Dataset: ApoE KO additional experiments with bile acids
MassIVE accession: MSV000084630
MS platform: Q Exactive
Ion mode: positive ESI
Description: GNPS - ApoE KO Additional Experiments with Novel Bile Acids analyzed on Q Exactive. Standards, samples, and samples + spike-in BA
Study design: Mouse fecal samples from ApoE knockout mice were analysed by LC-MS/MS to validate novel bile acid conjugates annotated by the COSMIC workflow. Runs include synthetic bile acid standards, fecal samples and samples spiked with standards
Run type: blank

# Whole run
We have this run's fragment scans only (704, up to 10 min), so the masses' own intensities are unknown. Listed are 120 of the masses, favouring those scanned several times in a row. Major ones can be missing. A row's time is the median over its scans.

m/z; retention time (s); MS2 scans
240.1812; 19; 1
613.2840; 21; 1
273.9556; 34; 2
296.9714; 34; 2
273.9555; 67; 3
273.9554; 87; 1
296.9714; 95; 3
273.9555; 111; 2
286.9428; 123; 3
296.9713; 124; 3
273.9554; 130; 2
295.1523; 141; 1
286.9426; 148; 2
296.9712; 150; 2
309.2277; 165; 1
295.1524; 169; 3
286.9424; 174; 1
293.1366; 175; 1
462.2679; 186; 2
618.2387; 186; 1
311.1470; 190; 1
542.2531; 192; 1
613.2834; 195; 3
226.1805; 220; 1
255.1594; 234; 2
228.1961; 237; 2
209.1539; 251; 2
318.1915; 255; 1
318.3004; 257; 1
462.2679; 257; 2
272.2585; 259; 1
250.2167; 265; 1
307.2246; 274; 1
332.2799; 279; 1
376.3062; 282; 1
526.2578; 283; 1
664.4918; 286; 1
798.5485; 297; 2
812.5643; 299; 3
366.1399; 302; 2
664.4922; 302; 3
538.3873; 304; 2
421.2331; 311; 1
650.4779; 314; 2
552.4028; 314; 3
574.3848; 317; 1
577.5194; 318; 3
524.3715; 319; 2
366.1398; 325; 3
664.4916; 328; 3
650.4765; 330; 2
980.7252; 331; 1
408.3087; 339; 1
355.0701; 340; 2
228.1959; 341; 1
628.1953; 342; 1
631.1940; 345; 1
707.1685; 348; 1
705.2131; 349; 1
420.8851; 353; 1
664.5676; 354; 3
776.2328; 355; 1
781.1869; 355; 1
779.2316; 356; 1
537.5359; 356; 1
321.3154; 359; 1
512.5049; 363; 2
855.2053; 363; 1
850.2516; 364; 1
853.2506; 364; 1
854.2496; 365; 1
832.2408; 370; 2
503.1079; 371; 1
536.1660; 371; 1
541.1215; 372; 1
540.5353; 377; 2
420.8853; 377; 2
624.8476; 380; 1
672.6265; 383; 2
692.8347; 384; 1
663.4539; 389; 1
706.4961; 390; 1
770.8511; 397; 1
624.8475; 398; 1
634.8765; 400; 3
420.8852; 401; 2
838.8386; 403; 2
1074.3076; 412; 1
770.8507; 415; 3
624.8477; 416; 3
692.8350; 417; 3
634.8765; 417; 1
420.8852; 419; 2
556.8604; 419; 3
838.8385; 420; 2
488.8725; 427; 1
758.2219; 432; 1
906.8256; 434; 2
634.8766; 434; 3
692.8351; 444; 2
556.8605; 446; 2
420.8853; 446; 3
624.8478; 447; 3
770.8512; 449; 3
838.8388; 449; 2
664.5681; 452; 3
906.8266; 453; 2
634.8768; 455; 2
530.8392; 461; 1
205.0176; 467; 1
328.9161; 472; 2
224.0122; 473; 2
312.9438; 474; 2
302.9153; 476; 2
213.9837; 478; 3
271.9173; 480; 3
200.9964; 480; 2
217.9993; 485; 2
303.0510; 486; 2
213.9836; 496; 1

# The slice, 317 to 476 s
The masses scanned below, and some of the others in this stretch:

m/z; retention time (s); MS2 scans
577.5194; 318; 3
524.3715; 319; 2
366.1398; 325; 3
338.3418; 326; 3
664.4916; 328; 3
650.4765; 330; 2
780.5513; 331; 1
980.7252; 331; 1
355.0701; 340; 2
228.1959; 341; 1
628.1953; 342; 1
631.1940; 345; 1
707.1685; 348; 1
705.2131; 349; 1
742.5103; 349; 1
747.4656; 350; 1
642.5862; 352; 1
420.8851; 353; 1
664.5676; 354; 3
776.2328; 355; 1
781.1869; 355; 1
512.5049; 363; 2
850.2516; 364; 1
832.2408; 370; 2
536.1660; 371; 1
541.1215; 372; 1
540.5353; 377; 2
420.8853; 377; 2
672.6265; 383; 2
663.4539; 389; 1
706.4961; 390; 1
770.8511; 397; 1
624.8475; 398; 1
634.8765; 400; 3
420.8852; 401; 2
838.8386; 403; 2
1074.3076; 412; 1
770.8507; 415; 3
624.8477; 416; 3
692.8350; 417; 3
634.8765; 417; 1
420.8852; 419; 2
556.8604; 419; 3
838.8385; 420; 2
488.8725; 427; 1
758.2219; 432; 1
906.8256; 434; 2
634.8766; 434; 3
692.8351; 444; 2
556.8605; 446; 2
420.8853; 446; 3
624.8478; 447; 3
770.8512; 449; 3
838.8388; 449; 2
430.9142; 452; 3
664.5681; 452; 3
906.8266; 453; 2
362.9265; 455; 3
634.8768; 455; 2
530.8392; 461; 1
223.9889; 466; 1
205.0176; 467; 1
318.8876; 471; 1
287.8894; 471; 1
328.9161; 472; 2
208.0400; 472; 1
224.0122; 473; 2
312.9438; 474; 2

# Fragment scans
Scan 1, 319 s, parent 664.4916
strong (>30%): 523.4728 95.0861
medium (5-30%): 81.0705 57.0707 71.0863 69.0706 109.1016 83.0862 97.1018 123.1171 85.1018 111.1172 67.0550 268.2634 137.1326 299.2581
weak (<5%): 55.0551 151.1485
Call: Fragments are those of a phosphatidylethanolamine. Mass fits PE 30:0, C35H70NO8P, as [M+H]+.
Peak assignments: 523.4728 = C33H63O4+ | 299.2581 = C18H35O3+ | 268.2634 = C17H34NO+ | 137.1326 = C10H17+ | 123.1171 = C9H15+ | 111.1172 = C8H15+ | 109.1016 = C8H13+ | 97.1018 = C7H13+ | 95.0861 = C7H11+ | 85.1018 = C6H13+ | 83.0862 = C6H11+ | 81.0705 = C6H9+ | 71.0863 = C5H11+ | 69.0706 = C5H9+ | 67.0550 = C5H7+ | 57.0707 = C4H9+ | 55.0551 = C4H7+

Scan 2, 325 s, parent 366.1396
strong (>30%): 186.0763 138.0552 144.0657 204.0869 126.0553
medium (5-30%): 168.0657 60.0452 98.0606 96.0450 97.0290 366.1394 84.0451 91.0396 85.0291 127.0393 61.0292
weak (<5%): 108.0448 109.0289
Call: Composition C14H24NO10+; not identified further. Class: Organooxygen compounds.
Peak assignments: 366.1394 = C14H24NO10+ (precursor) | 204.0869 = C8H14NO5+ | 186.0763 = C8H12NO4+ | 168.0657 = C8H10NO3+ | 144.0657 = C6H10NO3+ | 138.0552 = C7H8NO2+ | 127.0393 = C6H7O3+ | 126.0553 = C6H8NO2+ | 108.0448 = C6H6NO+ | 98.0606 = C5H8NO+ | 97.0290 = C5H5O2+ | 96.0450 = C5H6NO+ | 91.0396 = C3H7O3+ | 85.0291 = C4H5O2+ | 84.0451 = C4H6NO+ | 61.0292 = C2H5O2+ | 60.0452 = C2H6NO+

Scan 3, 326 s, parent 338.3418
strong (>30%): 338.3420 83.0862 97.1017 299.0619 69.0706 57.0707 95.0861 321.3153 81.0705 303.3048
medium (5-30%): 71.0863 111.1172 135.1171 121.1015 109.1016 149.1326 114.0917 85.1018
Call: [M+H]+ of FA 22:1 amide, C22H43NO.
Peak assignments: 338.3420 = C22H44NO+ (precursor) | 321.3153 = C22H41O+ (NH3 lost) | 303.3048 = C22H39+ (H2O + NH3 lost) | 149.1326 = C11H17+ | 135.1171 = C10H15+ | 121.1015 = C9H13+ | 114.0917 = C6H12NO+ | 111.1172 = C8H15+ | 109.1016 = C8H13+ | 97.1017 = C7H13+ | 95.0861 = C7H11+ | 85.1018 = C6H13+ | 83.0862 = C6H11+ | 81.0705 = C6H9+ | 71.0863 = C5H11+ | 69.0706 = C5H9+ | 57.0707 = C4H9+

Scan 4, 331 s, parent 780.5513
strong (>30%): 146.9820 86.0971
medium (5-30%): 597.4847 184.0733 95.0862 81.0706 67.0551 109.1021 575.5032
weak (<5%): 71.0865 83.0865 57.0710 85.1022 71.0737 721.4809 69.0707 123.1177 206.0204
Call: Likely formula C42H80NO8P ([M+Na]+, ion C42H80NNaO8P+). Class: Glycerophospholipids.
Peak assignments: 146.9820 = C2H5NaO4P+ | 109.1021 = C8H13+ | 95.0862 = C7H11+ | 86.0971 = C5H12N+ | 85.1022 = C6H13+ | 83.0865 = C6H11+ | 81.0706 = C6H9+ | 71.0865 = C5H11+ | 67.0551 = C5H7+ | 57.0710 = C4H9+

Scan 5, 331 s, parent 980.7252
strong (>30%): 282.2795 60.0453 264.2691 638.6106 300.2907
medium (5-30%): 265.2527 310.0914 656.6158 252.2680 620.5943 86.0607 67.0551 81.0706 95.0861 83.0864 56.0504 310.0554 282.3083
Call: [M+H]+ of C52H101NO15; a weak lead is CCCCCCCCCCCCCCCCCCCCC(O)C(=O)NC(COC1OC(CO)C(O)C(O)C1OC1OC(CO)C(O)C(O)C1O)C(O)C(O)CCCCCCCCCCCCCC or something close to it. Class: Sphingolipids.
Peak assignments: 638.6106 = C40H80NO4+ | 310.0914 = C14H16NO7+ | 310.0554 = C13H12NO8+ | 300.2907 = C18H38NO2+ | 282.2795 = C18H36NO+ | 265.2527 = C18H33O+ | 264.2691 = C18H34N+ | 252.2680 = C17H34N+ | 95.0861 = C7H11+ | 86.0607 = C4H8NO+ | 83.0864 = C6H11+ | 81.0706 = C6H9+ | 67.0551 = C5H7+ | 60.0453 = C2H6NO+ | 56.0504 = C3H6N+

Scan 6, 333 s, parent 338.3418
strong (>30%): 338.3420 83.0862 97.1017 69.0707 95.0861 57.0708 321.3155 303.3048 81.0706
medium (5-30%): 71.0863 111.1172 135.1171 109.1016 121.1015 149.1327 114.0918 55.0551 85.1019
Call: Likely formula C22H43NO ([M+H]+, ion C22H44NO+). Class: Fatty Acyls.
Peak assignments: 338.3420 = C22H44NO+ (precursor) | 321.3155 = C22H41O+ (NH3 lost) | 303.3048 = C22H39+ (H2O + NH3 lost) | 149.1327 = C11H17+ | 135.1171 = C10H15+ | 121.1015 = C9H13+ | 114.0918 = C6H12NO+ | 111.1172 = C8H15+ | 109.1016 = C8H13+ | 97.1017 = C7H13+ | 95.0861 = C7H11+ | 85.1019 = C6H13+ | 83.0862 = C6H11+ | 81.0706 = C6H9+ | 71.0863 = C5H11+ | 69.0707 = C5H9+ | 57.0708 = C4H9+ | 55.0551 = C4H7+

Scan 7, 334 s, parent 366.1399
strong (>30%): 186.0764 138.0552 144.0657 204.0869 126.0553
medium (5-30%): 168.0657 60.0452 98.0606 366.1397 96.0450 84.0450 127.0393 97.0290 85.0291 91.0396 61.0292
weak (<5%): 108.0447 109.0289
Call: Composition C14H24NO10+; not identified further. Class: Organooxygen compounds.
Peak assignments: 366.1397 = C14H24NO10+ (precursor) | 204.0869 = C8H14NO5+ | 186.0764 = C8H12NO4+ | 168.0657 = C8H10NO3+ | 144.0657 = C6H10NO3+ | 138.0552 = C7H8NO2+ | 127.0393 = C6H7O3+ | 126.0553 = C6H8NO2+ | 108.0447 = C6H6NO+ | 98.0606 = C5H8NO+ | 97.0290 = C5H5O2+ | 96.0450 = C5H6NO+ | 91.0396 = C3H7O3+ | 85.0291 = C4H5O2+ | 84.0450 = C4H6NO+ | 61.0292 = C2H5O2+ | 60.0452 = C2H6NO+

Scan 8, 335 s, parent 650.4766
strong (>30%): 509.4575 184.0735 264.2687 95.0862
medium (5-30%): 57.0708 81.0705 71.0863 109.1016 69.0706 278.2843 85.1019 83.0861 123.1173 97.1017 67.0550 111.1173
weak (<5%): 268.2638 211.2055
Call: Composition C34H69NO8P+; not identified further. Class: Glycerophospholipids.
Peak assignments: 509.4575 = C32H61O4+ | 278.2843 = C19H36N+ | 268.2638 = C17H34NO+ | 264.2687 = C18H34N+ | 211.2055 = C14H27O+ | 184.0735 = C5H15NO4P+ | 123.1173 = C9H15+ | 111.1173 = C8H15+ | 109.1016 = C8H13+ | 97.1017 = C7H13+ | 95.0862 = C7H11+ | 85.1019 = C6H13+ | 83.0861 = C6H11+ | 81.0705 = C6H9+ | 71.0863 = C5H11+ | 69.0706 = C5H9+ | 67.0550 = C5H7+ | 57.0708 = C4H9+

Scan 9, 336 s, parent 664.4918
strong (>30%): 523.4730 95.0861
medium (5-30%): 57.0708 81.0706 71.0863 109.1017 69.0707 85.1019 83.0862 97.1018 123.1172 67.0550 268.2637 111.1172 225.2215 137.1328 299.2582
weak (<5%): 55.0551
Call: phosphatidylethanolamine; PE 30:0; C35H70NO8P; [M+H]+.
Peak assignments: 523.4730 = C33H63O4+ | 299.2582 = C18H35O3+ | 268.2637 = C17H34NO+ | 225.2215 = C15H29O+ | 137.1328 = C10H17+ | 123.1172 = C9H15+ | 111.1172 = C8H15+ | 109.1017 = C8H13+ | 97.1018 = C7H13+ | 95.0861 = C7H11+ | 85.1019 = C6H13+ | 83.0862 = C6H11+ | 81.0706 = C6H9+ | 71.0863 = C5H11+ | 69.0707 = C5H9+ | 67.0550 = C5H7+ | 57.0708 = C4H9+

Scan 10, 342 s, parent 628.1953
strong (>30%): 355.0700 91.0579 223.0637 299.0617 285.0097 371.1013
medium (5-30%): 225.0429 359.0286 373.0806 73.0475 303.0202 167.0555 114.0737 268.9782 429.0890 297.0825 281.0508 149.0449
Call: Reads as siloxane background ion.

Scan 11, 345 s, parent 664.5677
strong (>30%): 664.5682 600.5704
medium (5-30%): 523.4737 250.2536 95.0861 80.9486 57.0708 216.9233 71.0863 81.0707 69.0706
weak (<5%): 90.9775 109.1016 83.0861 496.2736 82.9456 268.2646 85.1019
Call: Likely formula C39H79NO3S ([M+Na]+, ion C39H79NNaO3S+). Another ion of the same compound would help confirm this.
Peak assignments: 664.5682 = C39H79NNaO3S+ (precursor) | 600.5704 = C38H75NNaO2+ (CH4OS lost) | 268.2646 = C17H34NO+ | 250.2536 = C17H32N+ | 109.1016 = C8H13+ | 95.0861 = C7H11+ | 85.1019 = C6H13+ | 83.0861 = C6H11+ | 81.0707 = C6H9+ | 71.0863 = C5H11+ | 69.0706 = C5H9+ | 57.0708 = C4H9+

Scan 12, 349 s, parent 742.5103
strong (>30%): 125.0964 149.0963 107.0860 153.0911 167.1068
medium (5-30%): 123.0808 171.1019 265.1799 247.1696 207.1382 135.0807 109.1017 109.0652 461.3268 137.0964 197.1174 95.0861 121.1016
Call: Tentatively Nigericin, COC1CC(CC2CCC(C)C(C(C)C(=O)O)O2)OC2(OC(C)(C3CCC(C)(C4OC(C5OC(O)(CO)C(C)CC5C)CC4C)O3)CC2C)C1C (C40H68O11, [M+NH4]+).
Peak assignments: 461.3268 = C28H45O5+ | 265.1799 = C16H25O3+ | 247.1696 = C16H23O2+ | 207.1382 = C13H19O2+ | 197.1174 = C11H17O3+ | 171.1019 = C9H15O3+ | 167.1068 = C10H15O2+ | 153.0911 = C9H13O2+ | 149.0963 = C10H13O+ | 137.0964 = C9H13O+ | 135.0807 = C9H11O+ | 125.0964 = C8H13O+ | 123.0808 = C8H11O+ | 121.1016 = C9H13+ | 109.1017 = C8H13+ | 109.0652 = C7H9O+ | 107.0860 = C8H11+ | 95.0861 = C7H11+
Chance of each structure for C40H68O11 [M+NH4]+: 0.52 Nigericin, COC1CC(CC2CCC(C)C(C(C)C(=O)O)O2)OC2(OC(C)(C3CCC(C)(C4OC(C5OC(O)(CO)C(C)CC5C)CC4C)O3)CC2C)C1C | 0.12 Abierixin, COC1CC(CC(O)CCC(C)C=C(C)C(=O)O)OC2(OC(C)(C3CCC(C)(C4OC(C5OC(O)(CO)C(C)CC5C)CC4C)O3)CC2C)C1C | 0.04 CC1CC(C)C(O)(CO)OC1C1CC(C)C(C2(C)CCC(C3(C)CC(C)C4(OC(CC5CCC(C)C(C(C)C(=O)O)O5)CC(CO)C4C)O3)O2)O1 | 0.32 something else

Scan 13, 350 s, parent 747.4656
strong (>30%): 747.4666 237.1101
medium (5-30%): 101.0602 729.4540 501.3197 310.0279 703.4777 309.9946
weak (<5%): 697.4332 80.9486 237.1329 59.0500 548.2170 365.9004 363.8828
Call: Comes out with scan 12, and together they fit one molecule, C40H68O11, as [M+NH4]+ there and [M+Na]+ here. Nigericin, COC1CC(CC2CCC(C)C(C(C)C(=O)O)O2)OC2(OC(C)(C3CCC(C)(C4OC(C5OC(O)(CO)C(C)CC5C)CC4C)O3)CC2C)C1C or a close isomer (C40H68O11, [M+Na]+).
Peak assignments: 747.4666 = C40H68NaO11+ (precursor) | 729.4540 = C40H66NaO10+ (H2O lost) | 703.4777 = C39H68NaO9+ (CO2 lost) | 237.1329 = C10H21O6+ | 237.1101 = C11H18NaO4+ | 101.0602 = C5H9O2+ | 59.0500 = C3H7O+
Chance of each structure for C40H68O11 [M+Na]+: 0.44 Nigericin, COC1CC(CC2CCC(C)C(C(C)C(=O)O)O2)OC2(OC(C)(C3CCC(C)(C4OC(C5OC(O)(CO)C(C)CC5C)CC4C)O3)CC2C)C1C | 0.10 Abierixin, COC1CC(CC(O)CCC(C)C=C(C)C(=O)O)OC2(OC(C)(C3CCC(C)(C4OC(C5OC(O)(CO)C(C)CC5C)CC4C)O3)CC2C)C1C | 0.04 COC1CC(CC2CCC(C)C(C(C)C(=O)O)O2)OC2(OC(C)(C3CCC(C)(C4OC(C5OC(O)(O)C(C)(O)CC5C)CC4C)C3)CC2C)C1C (in silico) | 0.42 something else

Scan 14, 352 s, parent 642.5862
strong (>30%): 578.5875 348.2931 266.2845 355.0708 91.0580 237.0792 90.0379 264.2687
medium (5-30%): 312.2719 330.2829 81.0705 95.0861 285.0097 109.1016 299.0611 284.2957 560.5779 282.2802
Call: Appears at about the same time as scan 11, and together they fit one molecule, C39H79NO3S, as [M+Na]+ there and [M+H]+ here. That would make the ion C39H80NO3S+.
Peak assignments: 578.5875 = C38H76NO2+ (CH4OS lost) | 560.5779 = C38H74NO+ | 348.2931 = C19H42NO2S+ | 330.2829 = C19H40NOS+ | 312.2719 = C19H38NS+ | 284.2957 = C18H38NO+ | 282.2802 = C18H36NO+ | 266.2845 = C18H36N+ | 264.2687 = C18H34N+ | 109.1016 = C8H13+ | 95.0861 = C7H11+ | 91.0580 = C4H11S+ | 90.0379 = C3H8NS+ | 81.0705 = C6H9+

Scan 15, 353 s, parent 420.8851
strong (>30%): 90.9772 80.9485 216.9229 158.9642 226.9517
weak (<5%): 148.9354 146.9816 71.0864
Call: Reads as inorganic or metal-containing ion.

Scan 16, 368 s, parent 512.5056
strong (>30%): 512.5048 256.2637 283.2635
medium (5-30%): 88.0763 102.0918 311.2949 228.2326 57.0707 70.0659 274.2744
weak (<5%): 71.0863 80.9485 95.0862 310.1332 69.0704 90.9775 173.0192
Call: Composition C32H66NO3+; not identified further.
Peak assignments: 512.5048 = C32H66NO3+ (precursor) | 311.2949 = C20H39O2+ | 283.2635 = C18H35O2+ | 274.2744 = C16H36NO2+ | 256.2637 = C16H34NO+ | 228.2326 = C14H30NO+ | 102.0918 = C5H12NO+ | 88.0763 = C4H10NO+ | 71.0863 = C5H11+ | 70.0659 = C4H8N+ | 57.0707 = C4H9+

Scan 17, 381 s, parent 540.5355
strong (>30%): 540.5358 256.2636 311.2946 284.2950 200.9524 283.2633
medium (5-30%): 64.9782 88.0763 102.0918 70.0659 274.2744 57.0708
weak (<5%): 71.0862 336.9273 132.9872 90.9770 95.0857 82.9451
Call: Composition C34H70NO3+; not identified further.
Peak assignments: 540.5358 = C34H70NO3+ (precursor) | 311.2946 = C20H39O2+ | 284.2950 = C18H38NO+ | 283.2633 = C18H35O2+ | 274.2744 = C16H36NO2+ | 256.2636 = C16H34NO+ | 102.0918 = C5H12NO+ | 88.0763 = C4H10NO+ | 71.0862 = C5H11+ | 70.0659 = C4H8N+ | 57.0708 = C4H9+

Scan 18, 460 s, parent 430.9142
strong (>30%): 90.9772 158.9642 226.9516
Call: Reads as salt cluster ion.

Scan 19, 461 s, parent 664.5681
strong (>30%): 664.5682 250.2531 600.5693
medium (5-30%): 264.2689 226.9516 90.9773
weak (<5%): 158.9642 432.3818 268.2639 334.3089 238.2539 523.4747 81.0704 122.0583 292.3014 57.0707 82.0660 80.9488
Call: Ion formula probably C39H79NNaO3S+. Another ion of the same compound would help confirm this.
Peak assignments: 664.5682 = C39H79NNaO3S+ (precursor) | 600.5693 = C38H75NNaO2+ (CH4OS lost) | 432.3818 = C26H51NNaO2+ | 334.3089 = C20H41NNaO+ | 292.3014 = C20H38N+ | 268.2639 = C17H34NO+ | 264.2689 = C18H34N+ | 250.2531 = C17H32N+ | 238.2539 = C16H32N+ | 122.0583 = C5H9NNaO+ | 82.0660 = C5H8N+ | 81.0704 = C6H9+ | 57.0707 = C4H9+

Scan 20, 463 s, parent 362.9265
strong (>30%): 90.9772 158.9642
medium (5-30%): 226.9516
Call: Reads as salt cluster ion.

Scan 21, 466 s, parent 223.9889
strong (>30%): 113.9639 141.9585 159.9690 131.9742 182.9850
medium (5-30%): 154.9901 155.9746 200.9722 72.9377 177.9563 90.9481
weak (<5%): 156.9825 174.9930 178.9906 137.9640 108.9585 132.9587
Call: Reads as inorganic or metal-containing ion.

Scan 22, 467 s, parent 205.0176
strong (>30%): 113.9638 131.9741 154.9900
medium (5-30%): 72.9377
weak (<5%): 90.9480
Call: Reads as inorganic or metal-containing ion.

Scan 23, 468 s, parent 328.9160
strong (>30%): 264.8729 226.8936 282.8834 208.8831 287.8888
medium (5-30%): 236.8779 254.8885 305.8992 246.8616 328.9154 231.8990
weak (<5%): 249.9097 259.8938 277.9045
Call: Reads as inorganic or metal-containing ion.

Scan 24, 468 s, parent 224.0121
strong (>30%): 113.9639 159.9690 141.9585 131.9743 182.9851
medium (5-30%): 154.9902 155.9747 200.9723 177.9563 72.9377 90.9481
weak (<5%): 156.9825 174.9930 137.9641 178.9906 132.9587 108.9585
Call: Reads as inorganic or metal-containing ion.

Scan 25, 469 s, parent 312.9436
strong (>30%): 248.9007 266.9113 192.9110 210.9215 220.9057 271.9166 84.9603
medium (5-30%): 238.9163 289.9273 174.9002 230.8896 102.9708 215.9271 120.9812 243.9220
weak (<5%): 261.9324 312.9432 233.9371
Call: Reads as inorganic or metal-containing ion.

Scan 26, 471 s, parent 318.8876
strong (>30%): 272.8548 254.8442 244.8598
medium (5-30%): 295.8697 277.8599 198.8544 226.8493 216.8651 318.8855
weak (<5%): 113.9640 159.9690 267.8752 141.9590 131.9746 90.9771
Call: Reads as inorganic or metal-containing ion.

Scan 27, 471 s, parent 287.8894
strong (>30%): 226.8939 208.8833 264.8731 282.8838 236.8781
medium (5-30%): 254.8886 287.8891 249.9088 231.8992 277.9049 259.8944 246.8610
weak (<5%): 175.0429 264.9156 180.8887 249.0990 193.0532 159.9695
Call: Reads as inorganic or metal-containing ion.

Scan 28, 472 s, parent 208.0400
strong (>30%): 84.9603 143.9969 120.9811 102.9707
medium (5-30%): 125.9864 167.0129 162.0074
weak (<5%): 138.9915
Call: Probably not a sample metabolite as such: calcium adduct ion, CaC7H10N3O2+.

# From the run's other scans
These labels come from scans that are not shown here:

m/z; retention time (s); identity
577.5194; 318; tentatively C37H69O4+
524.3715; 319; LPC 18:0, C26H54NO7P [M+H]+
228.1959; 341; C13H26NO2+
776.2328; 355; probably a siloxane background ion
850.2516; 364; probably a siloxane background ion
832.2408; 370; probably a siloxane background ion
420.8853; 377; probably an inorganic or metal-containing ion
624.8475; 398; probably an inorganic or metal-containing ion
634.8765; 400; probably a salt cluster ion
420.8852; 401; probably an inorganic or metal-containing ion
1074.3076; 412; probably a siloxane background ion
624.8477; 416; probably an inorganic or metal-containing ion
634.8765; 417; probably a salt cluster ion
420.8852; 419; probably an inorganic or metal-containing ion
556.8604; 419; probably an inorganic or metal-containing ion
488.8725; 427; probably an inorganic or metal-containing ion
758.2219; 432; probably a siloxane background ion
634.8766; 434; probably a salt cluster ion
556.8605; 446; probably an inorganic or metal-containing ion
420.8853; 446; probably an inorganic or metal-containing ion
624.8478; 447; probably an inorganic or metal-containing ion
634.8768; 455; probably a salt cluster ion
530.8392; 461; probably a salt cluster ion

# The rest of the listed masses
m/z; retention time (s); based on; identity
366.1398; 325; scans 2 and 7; C14H24NO10+
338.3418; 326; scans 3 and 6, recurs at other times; FA 22:1 amide, C22H43NO [M+H]+, usually a lab contaminant (perhaps background, or a peak's tail)
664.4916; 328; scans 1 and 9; PE 30:0, C35H70NO8P [M+H]+
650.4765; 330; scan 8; C34H69NO8P+
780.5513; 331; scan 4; probably C42H80NO8P [M+Na]+
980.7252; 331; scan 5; tentatively CCCCCCCCCCCCCCCCCCCCC(O)C(=O)NC(COC1OC(CO)C(O)C(O)C1OC1OC(CO)C(O)C(O)C1O)C(O)C(O)CCCCCCCCCCCCCC or an isomer, C52H101NO15 [M+H]+
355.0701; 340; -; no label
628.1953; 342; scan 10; probably a siloxane background ion
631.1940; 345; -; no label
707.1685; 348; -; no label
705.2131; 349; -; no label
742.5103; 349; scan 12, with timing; probably [M+NH4]+ of the molecule that gives 747.4656 (Nigericin or an isomer)
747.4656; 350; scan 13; Nigericin or an isomer, C40H68O11 [M+Na]+
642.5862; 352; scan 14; probably C39H79NO3S [M+H]+
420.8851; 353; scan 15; probably an inorganic or metal-containing ion
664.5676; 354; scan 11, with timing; probably [M+Na]+ of the molecule that gives 642.5862 (C39H79NO3S)
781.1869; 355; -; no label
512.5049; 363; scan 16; C32H66NO3+
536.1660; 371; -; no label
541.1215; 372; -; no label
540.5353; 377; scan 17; C34H70NO3+
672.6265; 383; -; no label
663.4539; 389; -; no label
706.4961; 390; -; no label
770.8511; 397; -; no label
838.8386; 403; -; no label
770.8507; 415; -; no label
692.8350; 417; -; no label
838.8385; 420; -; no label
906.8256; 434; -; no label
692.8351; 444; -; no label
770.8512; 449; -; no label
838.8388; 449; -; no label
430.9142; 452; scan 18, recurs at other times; probably a salt cluster ion (perhaps background, or a peak's tail)
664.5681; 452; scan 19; tentatively C39H79NNaO3S+
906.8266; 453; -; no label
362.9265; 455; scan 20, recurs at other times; probably a salt cluster ion (perhaps background, or a peak's tail)
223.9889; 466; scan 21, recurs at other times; probably an inorganic or metal-containing ion (perhaps background, or a peak's tail)
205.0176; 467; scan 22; probably an inorganic or metal-containing ion
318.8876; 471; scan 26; probably an inorganic or metal-containing ion
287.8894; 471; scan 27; probably an inorganic or metal-containing ion
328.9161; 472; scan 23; probably an inorganic or metal-containing ion
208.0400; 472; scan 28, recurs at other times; probably a calcium adduct ion (perhaps background, or a peak's tail)
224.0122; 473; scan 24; probably an inorganic or metal-containing ion
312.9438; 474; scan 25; probably an inorganic or metal-containing ion

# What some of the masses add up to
- At 350 s, 2 masses probably come from one molecule, Nigericin or an isomer (C40H68O11): 747.4656 [M+Na]+ and 742.5103 [M+NH4]+.
- At 352 s, 2 masses probably come from one molecule, C39H79NO3S: 642.5862 [M+H]+ and 664.5676 [M+Na]+.